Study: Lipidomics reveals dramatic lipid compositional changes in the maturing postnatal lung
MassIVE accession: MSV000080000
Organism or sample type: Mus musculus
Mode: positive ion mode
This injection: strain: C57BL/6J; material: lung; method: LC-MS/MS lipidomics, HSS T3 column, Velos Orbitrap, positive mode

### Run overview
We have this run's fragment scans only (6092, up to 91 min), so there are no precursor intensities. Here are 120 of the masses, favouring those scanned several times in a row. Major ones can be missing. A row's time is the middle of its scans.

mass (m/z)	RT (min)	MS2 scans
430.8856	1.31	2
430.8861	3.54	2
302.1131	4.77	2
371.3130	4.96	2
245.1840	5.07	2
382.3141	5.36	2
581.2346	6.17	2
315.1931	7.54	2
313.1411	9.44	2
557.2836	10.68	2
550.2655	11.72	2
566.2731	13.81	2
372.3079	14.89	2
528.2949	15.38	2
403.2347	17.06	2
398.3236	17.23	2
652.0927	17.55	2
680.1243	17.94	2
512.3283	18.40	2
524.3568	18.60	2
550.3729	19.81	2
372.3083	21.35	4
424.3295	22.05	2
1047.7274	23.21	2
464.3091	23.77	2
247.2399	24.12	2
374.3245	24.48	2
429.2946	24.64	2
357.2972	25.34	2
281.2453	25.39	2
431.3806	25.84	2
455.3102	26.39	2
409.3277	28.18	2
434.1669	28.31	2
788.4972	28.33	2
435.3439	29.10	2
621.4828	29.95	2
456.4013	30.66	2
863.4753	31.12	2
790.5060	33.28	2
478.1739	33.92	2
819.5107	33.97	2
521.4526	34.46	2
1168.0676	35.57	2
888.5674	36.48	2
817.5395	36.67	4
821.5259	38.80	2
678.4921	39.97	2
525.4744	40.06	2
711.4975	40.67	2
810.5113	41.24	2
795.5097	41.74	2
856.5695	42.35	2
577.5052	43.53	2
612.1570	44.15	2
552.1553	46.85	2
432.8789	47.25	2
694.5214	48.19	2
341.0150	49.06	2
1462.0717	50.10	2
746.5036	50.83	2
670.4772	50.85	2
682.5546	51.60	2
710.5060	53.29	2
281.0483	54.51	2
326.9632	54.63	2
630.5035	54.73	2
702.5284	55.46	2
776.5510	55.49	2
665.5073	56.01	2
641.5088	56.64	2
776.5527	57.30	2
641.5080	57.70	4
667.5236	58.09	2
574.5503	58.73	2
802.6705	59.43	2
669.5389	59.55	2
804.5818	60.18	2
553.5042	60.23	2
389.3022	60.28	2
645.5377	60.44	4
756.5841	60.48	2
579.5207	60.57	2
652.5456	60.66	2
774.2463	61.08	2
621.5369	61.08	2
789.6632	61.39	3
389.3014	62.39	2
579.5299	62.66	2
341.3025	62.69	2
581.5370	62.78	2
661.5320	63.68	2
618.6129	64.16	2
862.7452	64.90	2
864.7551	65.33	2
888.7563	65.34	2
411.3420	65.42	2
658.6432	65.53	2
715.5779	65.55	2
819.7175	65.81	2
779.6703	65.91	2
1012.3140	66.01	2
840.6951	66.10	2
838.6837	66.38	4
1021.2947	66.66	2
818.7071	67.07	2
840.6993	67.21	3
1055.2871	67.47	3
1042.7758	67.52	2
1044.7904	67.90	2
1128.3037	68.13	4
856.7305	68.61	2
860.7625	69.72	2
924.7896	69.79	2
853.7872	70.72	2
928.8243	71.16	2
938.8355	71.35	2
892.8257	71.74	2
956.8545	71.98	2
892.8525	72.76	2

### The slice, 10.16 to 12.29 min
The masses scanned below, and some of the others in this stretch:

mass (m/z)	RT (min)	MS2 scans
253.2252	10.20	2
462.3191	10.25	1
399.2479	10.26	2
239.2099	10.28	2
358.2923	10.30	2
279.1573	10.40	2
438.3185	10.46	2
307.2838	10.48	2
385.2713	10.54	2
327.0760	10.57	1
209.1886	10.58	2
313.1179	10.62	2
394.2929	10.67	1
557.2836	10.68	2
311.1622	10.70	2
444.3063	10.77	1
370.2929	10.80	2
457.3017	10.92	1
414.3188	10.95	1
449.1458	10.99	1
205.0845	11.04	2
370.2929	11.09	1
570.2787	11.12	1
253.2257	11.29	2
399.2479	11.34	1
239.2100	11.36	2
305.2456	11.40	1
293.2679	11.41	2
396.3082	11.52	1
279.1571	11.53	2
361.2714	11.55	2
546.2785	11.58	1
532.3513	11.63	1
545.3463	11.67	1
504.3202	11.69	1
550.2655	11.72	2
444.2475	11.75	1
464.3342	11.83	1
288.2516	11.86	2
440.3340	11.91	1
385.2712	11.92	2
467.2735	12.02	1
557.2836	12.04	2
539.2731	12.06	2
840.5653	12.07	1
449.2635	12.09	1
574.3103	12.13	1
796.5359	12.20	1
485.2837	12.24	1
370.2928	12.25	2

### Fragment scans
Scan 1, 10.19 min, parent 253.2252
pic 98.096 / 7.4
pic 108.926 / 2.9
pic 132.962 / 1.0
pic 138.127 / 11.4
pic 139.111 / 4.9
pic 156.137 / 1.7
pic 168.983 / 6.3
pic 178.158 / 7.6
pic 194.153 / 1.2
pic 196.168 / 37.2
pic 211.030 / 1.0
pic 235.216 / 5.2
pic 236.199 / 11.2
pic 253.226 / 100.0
The ion is C15H29N2O+.
Peak formulas, by exact mass: 253.226: precursor; 236.199: C15H26NO+ (NH3 lost); 235.216: C15H27N2+ (H2O lost); 196.168: C12H22NO+ (C3H7N lost); 178.158: C12H20N+ (C3H9NO lost); 156.137: C9H18NO+ (C6H11N lost); 139.111: C9H15O+; 138.127: C9H16N+; 98.096: C6H12N+

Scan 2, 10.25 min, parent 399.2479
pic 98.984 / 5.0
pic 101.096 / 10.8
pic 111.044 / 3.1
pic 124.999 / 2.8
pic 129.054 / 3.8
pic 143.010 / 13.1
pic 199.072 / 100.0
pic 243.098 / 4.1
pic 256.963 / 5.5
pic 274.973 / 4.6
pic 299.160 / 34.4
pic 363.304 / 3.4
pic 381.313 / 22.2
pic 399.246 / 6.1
Level 3: C18H39O7P | [M+H]+ | Tri(butoxyethyl)phosphate or isomer | CCCCOCCOP(=O)(OCCOCCCC)OCCOCCCC. Belongs to Organic acids and derivatives / Organic phosphoric acids and derivatives.
Peak formulas, by exact mass: 399.246: precursor; 299.160: C12H28O6P+; 243.098: C8H20O6P+; 199.072: C6H16O5P+; 143.010: C2H8O5P+; 124.999: C2H6O4P+; 101.096: C6H13O+; 98.984: H4O4P+

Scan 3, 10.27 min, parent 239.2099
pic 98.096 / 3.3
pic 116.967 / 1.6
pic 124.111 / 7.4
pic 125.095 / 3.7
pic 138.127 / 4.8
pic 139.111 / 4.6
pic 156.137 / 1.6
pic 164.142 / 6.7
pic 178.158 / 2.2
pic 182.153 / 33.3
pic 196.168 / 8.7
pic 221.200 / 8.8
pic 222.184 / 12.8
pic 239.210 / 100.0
Likely formula C14H26N2O ([M+H]+, ion C14H27N2O+).
Peak formulas, by exact mass: 239.210: precursor; 222.184: C14H24NO+ (NH3 lost); 221.200: C14H25N2+ (H2O lost); 196.168: C12H22NO+ (C2H5N lost); 182.153: C11H20NO+ (C3H7N lost); 178.158: C12H20N+ (C2H7NO lost); 164.142: C11H18N+ (C3H9NO lost); 156.137: C9H18NO+ (C5H9N lost); 139.111: C9H15O+; 138.127: C9H16N+; 125.095: C8H13O+; 124.111: C8H14N+; 98.096: C6H12N+

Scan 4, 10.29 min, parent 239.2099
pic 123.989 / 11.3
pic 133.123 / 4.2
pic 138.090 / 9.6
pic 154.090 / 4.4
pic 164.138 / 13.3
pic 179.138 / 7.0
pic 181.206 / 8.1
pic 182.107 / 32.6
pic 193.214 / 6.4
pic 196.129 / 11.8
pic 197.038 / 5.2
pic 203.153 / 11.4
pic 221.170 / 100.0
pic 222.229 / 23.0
The ion is C14H27N2O+. A better scan would help confirm this. Some main peaks are unassigned, so the spectrum may be mixed.

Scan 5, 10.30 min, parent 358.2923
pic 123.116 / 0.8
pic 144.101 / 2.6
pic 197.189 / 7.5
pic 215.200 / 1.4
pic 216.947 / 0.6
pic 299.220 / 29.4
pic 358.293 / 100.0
The ion is C20H40NO4+. A better scan would help confirm this.
Peak formulas, by exact mass: 358.293: precursor; 299.220: C17H31O4+ (C3H9N lost); 215.200: C13H27O2+; 197.189: C13H25O+; 144.101: C7H14NO2+

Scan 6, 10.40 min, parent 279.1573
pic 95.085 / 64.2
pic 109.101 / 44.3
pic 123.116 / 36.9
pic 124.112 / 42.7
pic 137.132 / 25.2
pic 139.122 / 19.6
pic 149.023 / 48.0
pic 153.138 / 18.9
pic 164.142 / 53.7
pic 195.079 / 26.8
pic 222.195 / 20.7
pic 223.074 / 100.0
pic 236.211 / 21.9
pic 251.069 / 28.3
By mass alone: 153.138 C9H17N2+, 139.122 C8H15N2+, 137.132 C10H17+, 124.112 C8H14N+, 123.116 C9H15+, 109.101 C8H13+, 95.085 C7H11+.

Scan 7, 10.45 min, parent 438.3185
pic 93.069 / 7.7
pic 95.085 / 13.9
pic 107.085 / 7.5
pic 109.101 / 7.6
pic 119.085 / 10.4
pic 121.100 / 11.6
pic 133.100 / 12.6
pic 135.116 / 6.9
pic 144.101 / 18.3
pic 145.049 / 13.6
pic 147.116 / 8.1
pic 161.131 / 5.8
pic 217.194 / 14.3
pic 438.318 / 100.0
Tentative composition C25H44NO5+.
Peak formulas, by exact mass: 438.318: precursor; 217.194: C16H25+; 161.131: C12H17+; 147.116: C11H15+; 145.049: C6H9O4+; 144.101: C7H14NO2+; 135.116: C10H15+; 133.100: C10H13+; 121.100: C9H13+; 119.085: C9H11+; 109.101: C8H13+; 107.085: C8H11+; 95.085: C7H11+; 93.069: C7H9+

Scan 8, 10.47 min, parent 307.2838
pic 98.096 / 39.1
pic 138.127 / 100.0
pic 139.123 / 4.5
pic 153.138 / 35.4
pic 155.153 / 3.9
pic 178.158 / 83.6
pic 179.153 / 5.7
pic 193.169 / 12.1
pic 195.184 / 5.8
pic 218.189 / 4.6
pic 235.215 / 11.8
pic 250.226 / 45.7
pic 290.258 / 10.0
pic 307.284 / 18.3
Likely formula C18H34N4 ([M+H]+, ion C18H35N4+).
Peak formulas, by exact mass: 307.284: precursor; 290.258: C18H32N3+ (NH3 lost); 250.226: C15H28N3+ (C3H7N lost); 235.215: C15H27N2+ (C3H8N2 lost); 218.189: C15H24N+ (C3H11N3 lost); 195.184: C12H23N2+; 193.169: C12H21N2+; 179.153: C11H19N2+; 178.158: C12H20N+; 153.138: C9H17N2+; 139.123: C8H15N2+; 138.127: C9H16N+; 98.096: C6H12N+
Ranked candidates for C18H34N4 [M+H]+: 22% CC1(C)CC(=NN=C2CC(C)(C)NC(C)(C)C2)CC(C)(C)N1; 9% CCC1CC(=NN=C2CC(C)(C)NC(C)(C)C2)CC(C)(C)N1; 69% other

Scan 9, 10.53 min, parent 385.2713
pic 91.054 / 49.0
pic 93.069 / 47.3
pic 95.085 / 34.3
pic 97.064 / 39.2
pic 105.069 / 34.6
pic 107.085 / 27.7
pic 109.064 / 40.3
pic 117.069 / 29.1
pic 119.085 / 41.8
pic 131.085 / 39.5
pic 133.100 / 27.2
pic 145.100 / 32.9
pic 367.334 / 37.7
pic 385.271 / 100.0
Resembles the [M+H]+ spectrum of FA 22:6 (m/z 329.2475); the precursor differs by +C3H4O. Likely C25H36O3, observed as [M+H]+. Treat the relationship as a lead only.
Peak formulas, by exact mass: 385.271: precursor; 145.100: C11H13+; 133.100: C10H13+; 131.085: C10H11+; 119.085: C9H11+; 117.069: C9H9+; 107.085: C8H11+; 105.069: C8H9+; 95.085: C7H11+; 93.069: C7H9+; 91.054: C7H7+

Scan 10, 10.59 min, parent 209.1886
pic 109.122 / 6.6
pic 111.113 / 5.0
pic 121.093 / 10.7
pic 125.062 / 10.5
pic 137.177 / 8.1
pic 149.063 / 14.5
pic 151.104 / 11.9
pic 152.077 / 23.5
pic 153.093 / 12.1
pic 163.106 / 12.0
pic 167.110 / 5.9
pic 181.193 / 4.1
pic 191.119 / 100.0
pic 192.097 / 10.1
The ion is C14H25O+. A better scan would help confirm this. Some main peaks are unassigned, so the spectrum may be mixed.

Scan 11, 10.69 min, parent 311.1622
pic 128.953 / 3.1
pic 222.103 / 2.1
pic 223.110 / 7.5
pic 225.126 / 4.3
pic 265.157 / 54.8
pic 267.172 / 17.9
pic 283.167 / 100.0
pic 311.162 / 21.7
The ion is C20H23O3+.
Peak formulas, by exact mass: 311.162: precursor; 283.167: C19H23O2+ (CO lost); 267.172: C19H23O+ (CO2 lost); 265.157: C19H21O+ (CH2O2 lost); 225.126: C16H17O+ (C4H6O2 lost); 223.110: C16H15O+ (C4H8O2 lost)

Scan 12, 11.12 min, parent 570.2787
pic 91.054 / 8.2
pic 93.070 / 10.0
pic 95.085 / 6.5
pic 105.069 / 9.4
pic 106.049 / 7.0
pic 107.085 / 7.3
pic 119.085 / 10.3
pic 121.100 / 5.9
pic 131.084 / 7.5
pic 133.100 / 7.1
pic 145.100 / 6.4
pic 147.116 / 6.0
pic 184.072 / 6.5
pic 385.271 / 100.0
Lipid LPS 22:6 (C28H44NO9P, [M+H]+), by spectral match. The chain is known only by its carbons and double bonds. (lysophosphatidylserine).
Peak formulas, by exact mass: 385.271: C25H37O3+; 147.116: C11H15+; 145.100: C11H13+; 133.100: C10H13+; 131.084: C10H11+; 121.100: C9H13+; 119.085: C9H11+; 107.085: C8H11+; 106.049: C3H8NO3+; 105.069: C8H9+; 95.085: C7H11+; 93.070: C7H9+; 91.054: C7H7+

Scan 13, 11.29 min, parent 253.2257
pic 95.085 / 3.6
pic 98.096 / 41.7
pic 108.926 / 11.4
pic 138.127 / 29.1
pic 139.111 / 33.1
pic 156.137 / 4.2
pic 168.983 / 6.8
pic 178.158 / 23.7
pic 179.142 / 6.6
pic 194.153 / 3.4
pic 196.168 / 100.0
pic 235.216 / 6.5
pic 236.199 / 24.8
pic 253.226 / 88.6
The ion is C15H29N2O+.
Peak formulas, by exact mass: 253.226: precursor; 236.199: C15H26NO+ (NH3 lost); 235.216: C15H27N2+ (H2O lost); 196.168: C12H22NO+ (C3H7N lost); 179.142: C12H19O+ (C3H10N2 lost); 178.158: C12H20N+ (C3H9NO lost); 156.137: C9H18NO+ (C6H11N lost); 139.111: C9H15O+; 138.127: C9H16N+; 98.096: C6H12N+

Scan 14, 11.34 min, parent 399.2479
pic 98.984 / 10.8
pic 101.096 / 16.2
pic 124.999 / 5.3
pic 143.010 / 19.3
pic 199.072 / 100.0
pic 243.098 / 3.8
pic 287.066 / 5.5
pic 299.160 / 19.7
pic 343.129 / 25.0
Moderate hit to Tri(butoxyethyl)phosphate, C(C)CCOCCOP(=O)(OCCOCCCC)OCCOCCCC; C18H39O7P as [M+H]+. The formula is firmer than the structure.
Peak formulas, by exact mass: 299.160: C12H28O6P+; 243.098: C8H20O6P+; 199.072: C6H16O5P+; 143.010: C2H8O5P+; 124.999: C2H6O4P+; 101.096: C6H13O+; 98.984: H4O4P+

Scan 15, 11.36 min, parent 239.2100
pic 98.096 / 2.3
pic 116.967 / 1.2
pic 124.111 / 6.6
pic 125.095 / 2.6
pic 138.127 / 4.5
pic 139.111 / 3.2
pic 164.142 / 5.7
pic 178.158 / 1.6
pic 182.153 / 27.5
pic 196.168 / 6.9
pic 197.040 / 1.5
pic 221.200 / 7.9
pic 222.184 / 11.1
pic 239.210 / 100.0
Likely formula C14H26N2O ([M+H]+, ion C14H27N2O+).
Peak formulas, by exact mass: 239.210: precursor; 222.184: C14H24NO+ (NH3 lost); 221.200: C14H25N2+ (H2O lost); 196.168: C12H22NO+ (C2H5N lost); 182.153: C11H20NO+ (C3H7N lost); 178.158: C12H20N+ (C2H7NO lost); 164.142: C11H18N+ (C3H9NO lost); 139.111: C9H15O+; 138.127: C9H16N+; 125.095: C8H13O+; 124.111: C8H14N+; 98.096: C6H12N+

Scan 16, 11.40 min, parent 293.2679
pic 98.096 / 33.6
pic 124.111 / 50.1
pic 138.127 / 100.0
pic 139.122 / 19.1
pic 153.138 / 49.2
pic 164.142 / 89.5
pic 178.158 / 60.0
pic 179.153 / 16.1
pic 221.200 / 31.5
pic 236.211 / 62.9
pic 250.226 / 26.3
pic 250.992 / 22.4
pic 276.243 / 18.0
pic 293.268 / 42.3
Likely formula C17H32N4 ([M+H]+, ion C17H33N4+).
Peak formulas, by exact mass: 293.268: precursor; 276.243: C17H30N3+ (NH3 lost); 250.226: C15H28N3+ (C2H5N lost); 236.211: C14H26N3+ (C3H7N lost); 221.200: C14H25N2+ (C3H8N2 lost); 179.153: C11H19N2+; 178.158: C12H20N+; 164.142: C11H18N+; 153.138: C9H17N2+; 139.122: C8H15N2+; 138.127: C9H16N+; 124.111: C8H14N+; 98.096: C6H12N+

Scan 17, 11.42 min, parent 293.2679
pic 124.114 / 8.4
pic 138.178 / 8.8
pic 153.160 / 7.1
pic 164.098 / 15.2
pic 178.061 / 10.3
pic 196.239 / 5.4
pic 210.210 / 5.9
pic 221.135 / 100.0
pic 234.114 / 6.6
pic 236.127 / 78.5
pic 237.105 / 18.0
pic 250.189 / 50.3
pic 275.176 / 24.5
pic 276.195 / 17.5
The ion is C17H33N4+. A better scan would help confirm this. Some main peaks are unassigned, so the spectrum may be mixed.

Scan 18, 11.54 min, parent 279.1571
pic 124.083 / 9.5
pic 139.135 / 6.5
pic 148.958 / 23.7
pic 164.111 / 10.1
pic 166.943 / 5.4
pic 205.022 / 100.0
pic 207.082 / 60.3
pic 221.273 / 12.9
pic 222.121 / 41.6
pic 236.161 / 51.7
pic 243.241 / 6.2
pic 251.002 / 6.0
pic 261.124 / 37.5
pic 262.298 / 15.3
Tentative composition C16H23O4+. A better scan would help confirm this. Some main peaks are unassigned, so the spectrum may be mixed.

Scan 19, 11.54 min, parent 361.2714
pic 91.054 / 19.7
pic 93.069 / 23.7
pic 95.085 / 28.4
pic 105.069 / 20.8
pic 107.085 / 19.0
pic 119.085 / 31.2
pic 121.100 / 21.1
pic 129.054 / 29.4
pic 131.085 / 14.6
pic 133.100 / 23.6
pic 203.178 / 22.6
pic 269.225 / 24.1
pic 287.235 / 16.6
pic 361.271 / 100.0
Level 4: C23H37O3+.
Peak formulas, by exact mass: 361.271: precursor; 287.235: C20H31O+ (C3H6O2 lost); 269.225: C20H29+ (C3H8O3 lost); 203.178: C15H23+; 133.100: C10H13+; 131.085: C10H11+; 129.054: C6H9O3+; 121.100: C9H13+; 119.085: C9H11+; 107.085: C8H11+; 105.069: C8H9+; 95.085: C7H11+; 93.069: C7H9+; 91.054: C7H7+

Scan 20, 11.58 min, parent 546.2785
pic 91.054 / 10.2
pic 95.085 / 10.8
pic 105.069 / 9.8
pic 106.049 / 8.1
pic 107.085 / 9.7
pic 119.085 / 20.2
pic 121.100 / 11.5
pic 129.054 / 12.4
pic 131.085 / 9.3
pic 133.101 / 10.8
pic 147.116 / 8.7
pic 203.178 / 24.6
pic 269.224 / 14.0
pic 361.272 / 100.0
The ion is C26H45NO9P+. Likely class: Glycerophospholipids.
Peak formulas, by exact mass: 361.272: C23H37O3+; 269.224: C20H29+; 203.178: C15H23+; 147.116: C11H15+; 133.101: C10H13+; 131.085: C10H11+; 129.054: C6H9O3+; 121.100: C9H13+; 119.085: C9H11+; 107.085: C8H11+; 106.049: C3H8NO3+; 105.069: C8H9+; 95.085: C7H11+; 91.054: C7H7+

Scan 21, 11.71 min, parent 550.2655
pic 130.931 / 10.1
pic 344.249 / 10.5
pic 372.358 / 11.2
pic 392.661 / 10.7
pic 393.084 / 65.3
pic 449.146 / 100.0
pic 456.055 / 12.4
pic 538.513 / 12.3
Tentative composition C34H36N3O4+.
Peak formulas, by exact mass: 449.146: C28H21N2O4+; 393.084: C24H13N2O4+; 344.249: C26H32+•

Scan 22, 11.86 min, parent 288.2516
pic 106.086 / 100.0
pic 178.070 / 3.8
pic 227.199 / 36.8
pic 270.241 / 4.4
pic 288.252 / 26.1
[M+H]+ of C16H33NO3; probably Lauryl diethanolamide, CCCCCCCCCCCC(=O)N(CCO)CCO or a near isomer. Likely class: Fatty Acyls.
Peak formulas, by exact mass: 288.252: precursor; 270.241: C16H32NO2+ (H2O lost); 227.199: C14H27O2+ (C2H7NO lost); 106.086: C4H12NO2+
Ranked candidates for C16H33NO3 [M+H]+: 43% Lauryl diethanolamide, CCCCCCCCCCCC(=O)N(CCO)CCO; 57% other

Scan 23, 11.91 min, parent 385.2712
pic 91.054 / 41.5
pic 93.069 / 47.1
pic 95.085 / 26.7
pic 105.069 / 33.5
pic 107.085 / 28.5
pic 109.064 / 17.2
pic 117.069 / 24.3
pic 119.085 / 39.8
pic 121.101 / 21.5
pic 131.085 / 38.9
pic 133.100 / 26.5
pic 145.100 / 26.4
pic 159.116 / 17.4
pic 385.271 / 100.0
The ion is C25H37O3+.
Peak formulas, by exact mass: 385.271: precursor; 159.116: C12H15+; 145.100: C11H13+; 133.100: C10H13+; 131.085: C10H11+; 121.101: C9H13+; 119.085: C9H11+; 117.069: C9H9+; 109.064: C7H9O+; 107.085: C8H11+; 105.069: C8H9+; 95.085: C7H11+; 93.069: C7H9+; 91.054: C7H7+

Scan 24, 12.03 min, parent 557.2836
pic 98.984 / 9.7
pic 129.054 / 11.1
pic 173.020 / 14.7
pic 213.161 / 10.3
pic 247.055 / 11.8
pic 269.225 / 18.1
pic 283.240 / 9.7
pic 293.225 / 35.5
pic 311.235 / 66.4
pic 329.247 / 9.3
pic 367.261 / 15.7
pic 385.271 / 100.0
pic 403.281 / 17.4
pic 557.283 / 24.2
Likely the lipid LPG 22:6 (C28H45O9P, [M+H]+).
Peak formulas, by exact mass: 557.283: precursor; 403.281: C25H39O4+; 385.271: C25H37O3+; 367.261: C25H35O2+; 329.247: C22H33O2+; 311.235: C22H31O+; 293.225: C22H29+; 283.240: C21H31+; 269.225: C20H29+; 173.020: C3H10O6P+; 129.054: C6H9O3+; 98.984: H4O4P+

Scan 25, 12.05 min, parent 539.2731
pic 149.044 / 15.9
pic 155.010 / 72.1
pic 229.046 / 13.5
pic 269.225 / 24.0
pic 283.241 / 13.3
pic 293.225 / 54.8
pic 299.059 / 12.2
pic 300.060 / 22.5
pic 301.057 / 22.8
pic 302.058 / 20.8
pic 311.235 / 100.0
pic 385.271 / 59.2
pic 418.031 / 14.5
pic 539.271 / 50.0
Tentative composition C28H44O8P+. This ion alone may not settle the call.
Peak formulas, by exact mass: 539.271: precursor; 385.271: C25H37O3+; 311.235: C22H31O+; 293.225: C22H29+; 283.241: C21H31+; 269.225: C20H29+; 229.046: C6H14O7P+; 155.010: C3H8O5P+; 149.044: C5H9O5+

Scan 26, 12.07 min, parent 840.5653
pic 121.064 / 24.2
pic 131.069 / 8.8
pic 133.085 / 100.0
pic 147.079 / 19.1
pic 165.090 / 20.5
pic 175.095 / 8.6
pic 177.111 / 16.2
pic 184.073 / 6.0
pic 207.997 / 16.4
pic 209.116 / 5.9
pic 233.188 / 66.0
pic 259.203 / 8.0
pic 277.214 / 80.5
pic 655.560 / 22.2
Likely formula C42H78O15 ([M+NH4]+, ion C42H82NO15+).
Peak formulas, by exact mass: 277.214: C18H29O2+; 233.188: C16H25O+; 209.116: C12H17O3+; 177.111: C8H17O4+; 175.095: C8H15O4+; 165.090: C10H13O2+; 147.079: C10H11O+; 133.085: C6H13O3+; 131.069: C6H11O3+; 121.064: C8H9O+
Ranked candidates for C42H78O15 [M+NH4]+: 45% Triton X-100.14, CC(C)(C)CC(C)(C)c1ccc(OCCOCCOCCOCCOCCOCCOCCOCCOCCOCCOCCOCCOCCOCCO)cc1; 15% CCCCCCCCc1ccc(OCCOCCOCCOCCOCCOCCOCCOCCOCCOCCOCCOCCOCCOCCO)cc1; 40% other

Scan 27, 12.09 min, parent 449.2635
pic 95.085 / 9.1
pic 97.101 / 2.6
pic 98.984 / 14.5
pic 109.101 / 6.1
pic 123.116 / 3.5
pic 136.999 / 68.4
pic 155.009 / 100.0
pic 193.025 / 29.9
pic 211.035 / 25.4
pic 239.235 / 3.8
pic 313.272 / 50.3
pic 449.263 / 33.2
Tentative formulas, best first: C22H42O7P+ 0.15. By mass alone: 109.101 C8H13+, 95.085 C7H11+.

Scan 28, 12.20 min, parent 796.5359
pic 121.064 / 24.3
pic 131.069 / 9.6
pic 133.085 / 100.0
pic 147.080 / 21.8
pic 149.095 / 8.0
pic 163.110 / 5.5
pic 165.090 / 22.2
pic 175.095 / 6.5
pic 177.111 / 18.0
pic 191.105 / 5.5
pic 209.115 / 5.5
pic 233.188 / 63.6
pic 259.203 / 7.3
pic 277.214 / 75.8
Likely formula C40H74O14 ([M+NH4]+, ion C40H78NO14+).
Peak formulas, by exact mass: 277.214: C18H29O2+; 259.203: C18H27O+; 233.188: C16H25O+; 209.115: C12H17O3+; 191.105: C12H15O2+; 177.111: C8H17O4+; 175.095: C8H15O4+; 165.090: C10H13O2+; 163.110: C11H15O+; 149.095: C10H13O+; 147.080: C10H11O+; 133.085: C6H13O3+; 131.069: C6H11O3+; 121.064: C8H9O+
Ranked candidates for C40H74O14 [M+NH4]+: 46% Triton X-100.13, CC(C)(C)CC(C)(C)c1ccc(OCCOCCOCCOCCOCCOCCOCCOCCOCCOCCOCCOCCOCCO)cc1; 13% CCCCCCCCc1ccc(OCCOCCOCCOCCOCCOCCOCCOCCOCCOCCOCCOCCOCCO)cc1; 41% other

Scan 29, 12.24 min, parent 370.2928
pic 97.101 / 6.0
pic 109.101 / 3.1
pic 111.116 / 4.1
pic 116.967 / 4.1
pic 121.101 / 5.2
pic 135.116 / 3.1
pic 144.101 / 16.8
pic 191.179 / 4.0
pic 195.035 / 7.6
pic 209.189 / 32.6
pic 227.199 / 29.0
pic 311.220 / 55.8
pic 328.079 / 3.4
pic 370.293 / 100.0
The ion is C21H40NO4+. Likely class: Fatty Acyls.
Peak formulas, by exact mass: 370.293: precursor; 311.220: C18H31O4+ (C3H9N lost); 227.199: C14H27O2+; 209.189: C14H25O+; 191.179: C14H23+; 144.101: C7H14NO2+; 135.116: C10H15+; 121.101: C9H13+; 111.116: C8H15+; 109.101: C8H13+; 97.101: C7H13+

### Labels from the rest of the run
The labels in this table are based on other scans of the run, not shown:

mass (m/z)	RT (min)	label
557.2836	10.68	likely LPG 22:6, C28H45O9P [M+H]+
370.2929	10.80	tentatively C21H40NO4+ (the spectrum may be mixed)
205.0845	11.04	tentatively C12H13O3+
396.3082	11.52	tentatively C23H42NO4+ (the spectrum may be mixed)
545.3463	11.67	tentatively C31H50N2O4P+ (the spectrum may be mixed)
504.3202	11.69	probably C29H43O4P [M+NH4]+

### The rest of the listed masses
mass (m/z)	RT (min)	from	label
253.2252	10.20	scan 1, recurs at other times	C15H29N2O+ (perhaps background, or a peak's tail)
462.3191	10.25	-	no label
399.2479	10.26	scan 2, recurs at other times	tentatively Tri(butoxyethyl)phosphate or an isomer, C18H39O7P [M+H]+, usually a lab contaminant (perhaps background, or a peak's tail)
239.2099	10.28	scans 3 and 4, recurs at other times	probably C14H26N2O [M+H]+ (perhaps background, or a peak's tail)
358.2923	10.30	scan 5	probably C20H40NO4+
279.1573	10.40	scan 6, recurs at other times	no label (perhaps background, or a peak's tail)
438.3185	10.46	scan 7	tentatively C25H44NO5+
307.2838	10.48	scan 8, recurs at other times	probably C18H34N4 [M+H]+ (perhaps background, or a peak's tail)
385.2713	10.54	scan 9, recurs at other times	probably C25H36O3 [M+H]+ (perhaps background, or a peak's tail)
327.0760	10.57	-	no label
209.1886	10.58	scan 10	probably C14H25O+ (the spectrum may be mixed)
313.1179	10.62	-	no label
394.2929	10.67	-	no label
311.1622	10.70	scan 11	C20H23O3+
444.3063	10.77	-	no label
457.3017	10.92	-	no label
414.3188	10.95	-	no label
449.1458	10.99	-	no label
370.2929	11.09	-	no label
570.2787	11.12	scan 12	putatively LPS 22:6, C28H44NO9P [M+H]+
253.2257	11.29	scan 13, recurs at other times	C15H29N2O+ (perhaps background, or a peak's tail)
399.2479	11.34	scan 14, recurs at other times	tentatively Tri(butoxyethyl)phosphate or an isomer, C18H39O7P [M+H]+, usually a lab contaminant (perhaps background, or a peak's tail)
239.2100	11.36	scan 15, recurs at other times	probably C14H26N2O [M+H]+ (perhaps background, or a peak's tail)
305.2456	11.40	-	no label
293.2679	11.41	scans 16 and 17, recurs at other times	probably C17H32N4 [M+H]+ (perhaps background, or a peak's tail)
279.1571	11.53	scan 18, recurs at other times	tentatively C16H23O4+ (the spectrum may be mixed) (perhaps background, or a peak's tail)
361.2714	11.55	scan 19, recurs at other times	C23H37O3+ (perhaps background, or a peak's tail)
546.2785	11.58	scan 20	C26H45NO9P+
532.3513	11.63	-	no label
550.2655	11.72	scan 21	tentatively C34H36N3O4+
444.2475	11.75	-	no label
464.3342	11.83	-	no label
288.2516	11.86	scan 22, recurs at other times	likely Lauryl diethanolamide or an isomer, C16H33NO3 [M+H]+, usually a lab contaminant (perhaps background, or a peak's tail)
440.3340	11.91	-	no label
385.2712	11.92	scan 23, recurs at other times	C25H37O3+ (perhaps background, or a peak's tail)
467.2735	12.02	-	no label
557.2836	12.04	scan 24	likely LPG 22:6, C28H45O9P [M+H]+
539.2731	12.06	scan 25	tentatively C28H44O8P+
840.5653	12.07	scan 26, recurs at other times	probably C42H78O15 [M+NH4]+ (perhaps background, or a peak's tail)
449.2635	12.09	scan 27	no label
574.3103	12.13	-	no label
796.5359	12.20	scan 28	probably C40H74O14 [M+NH4]+
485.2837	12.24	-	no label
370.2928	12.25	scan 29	C21H40NO4+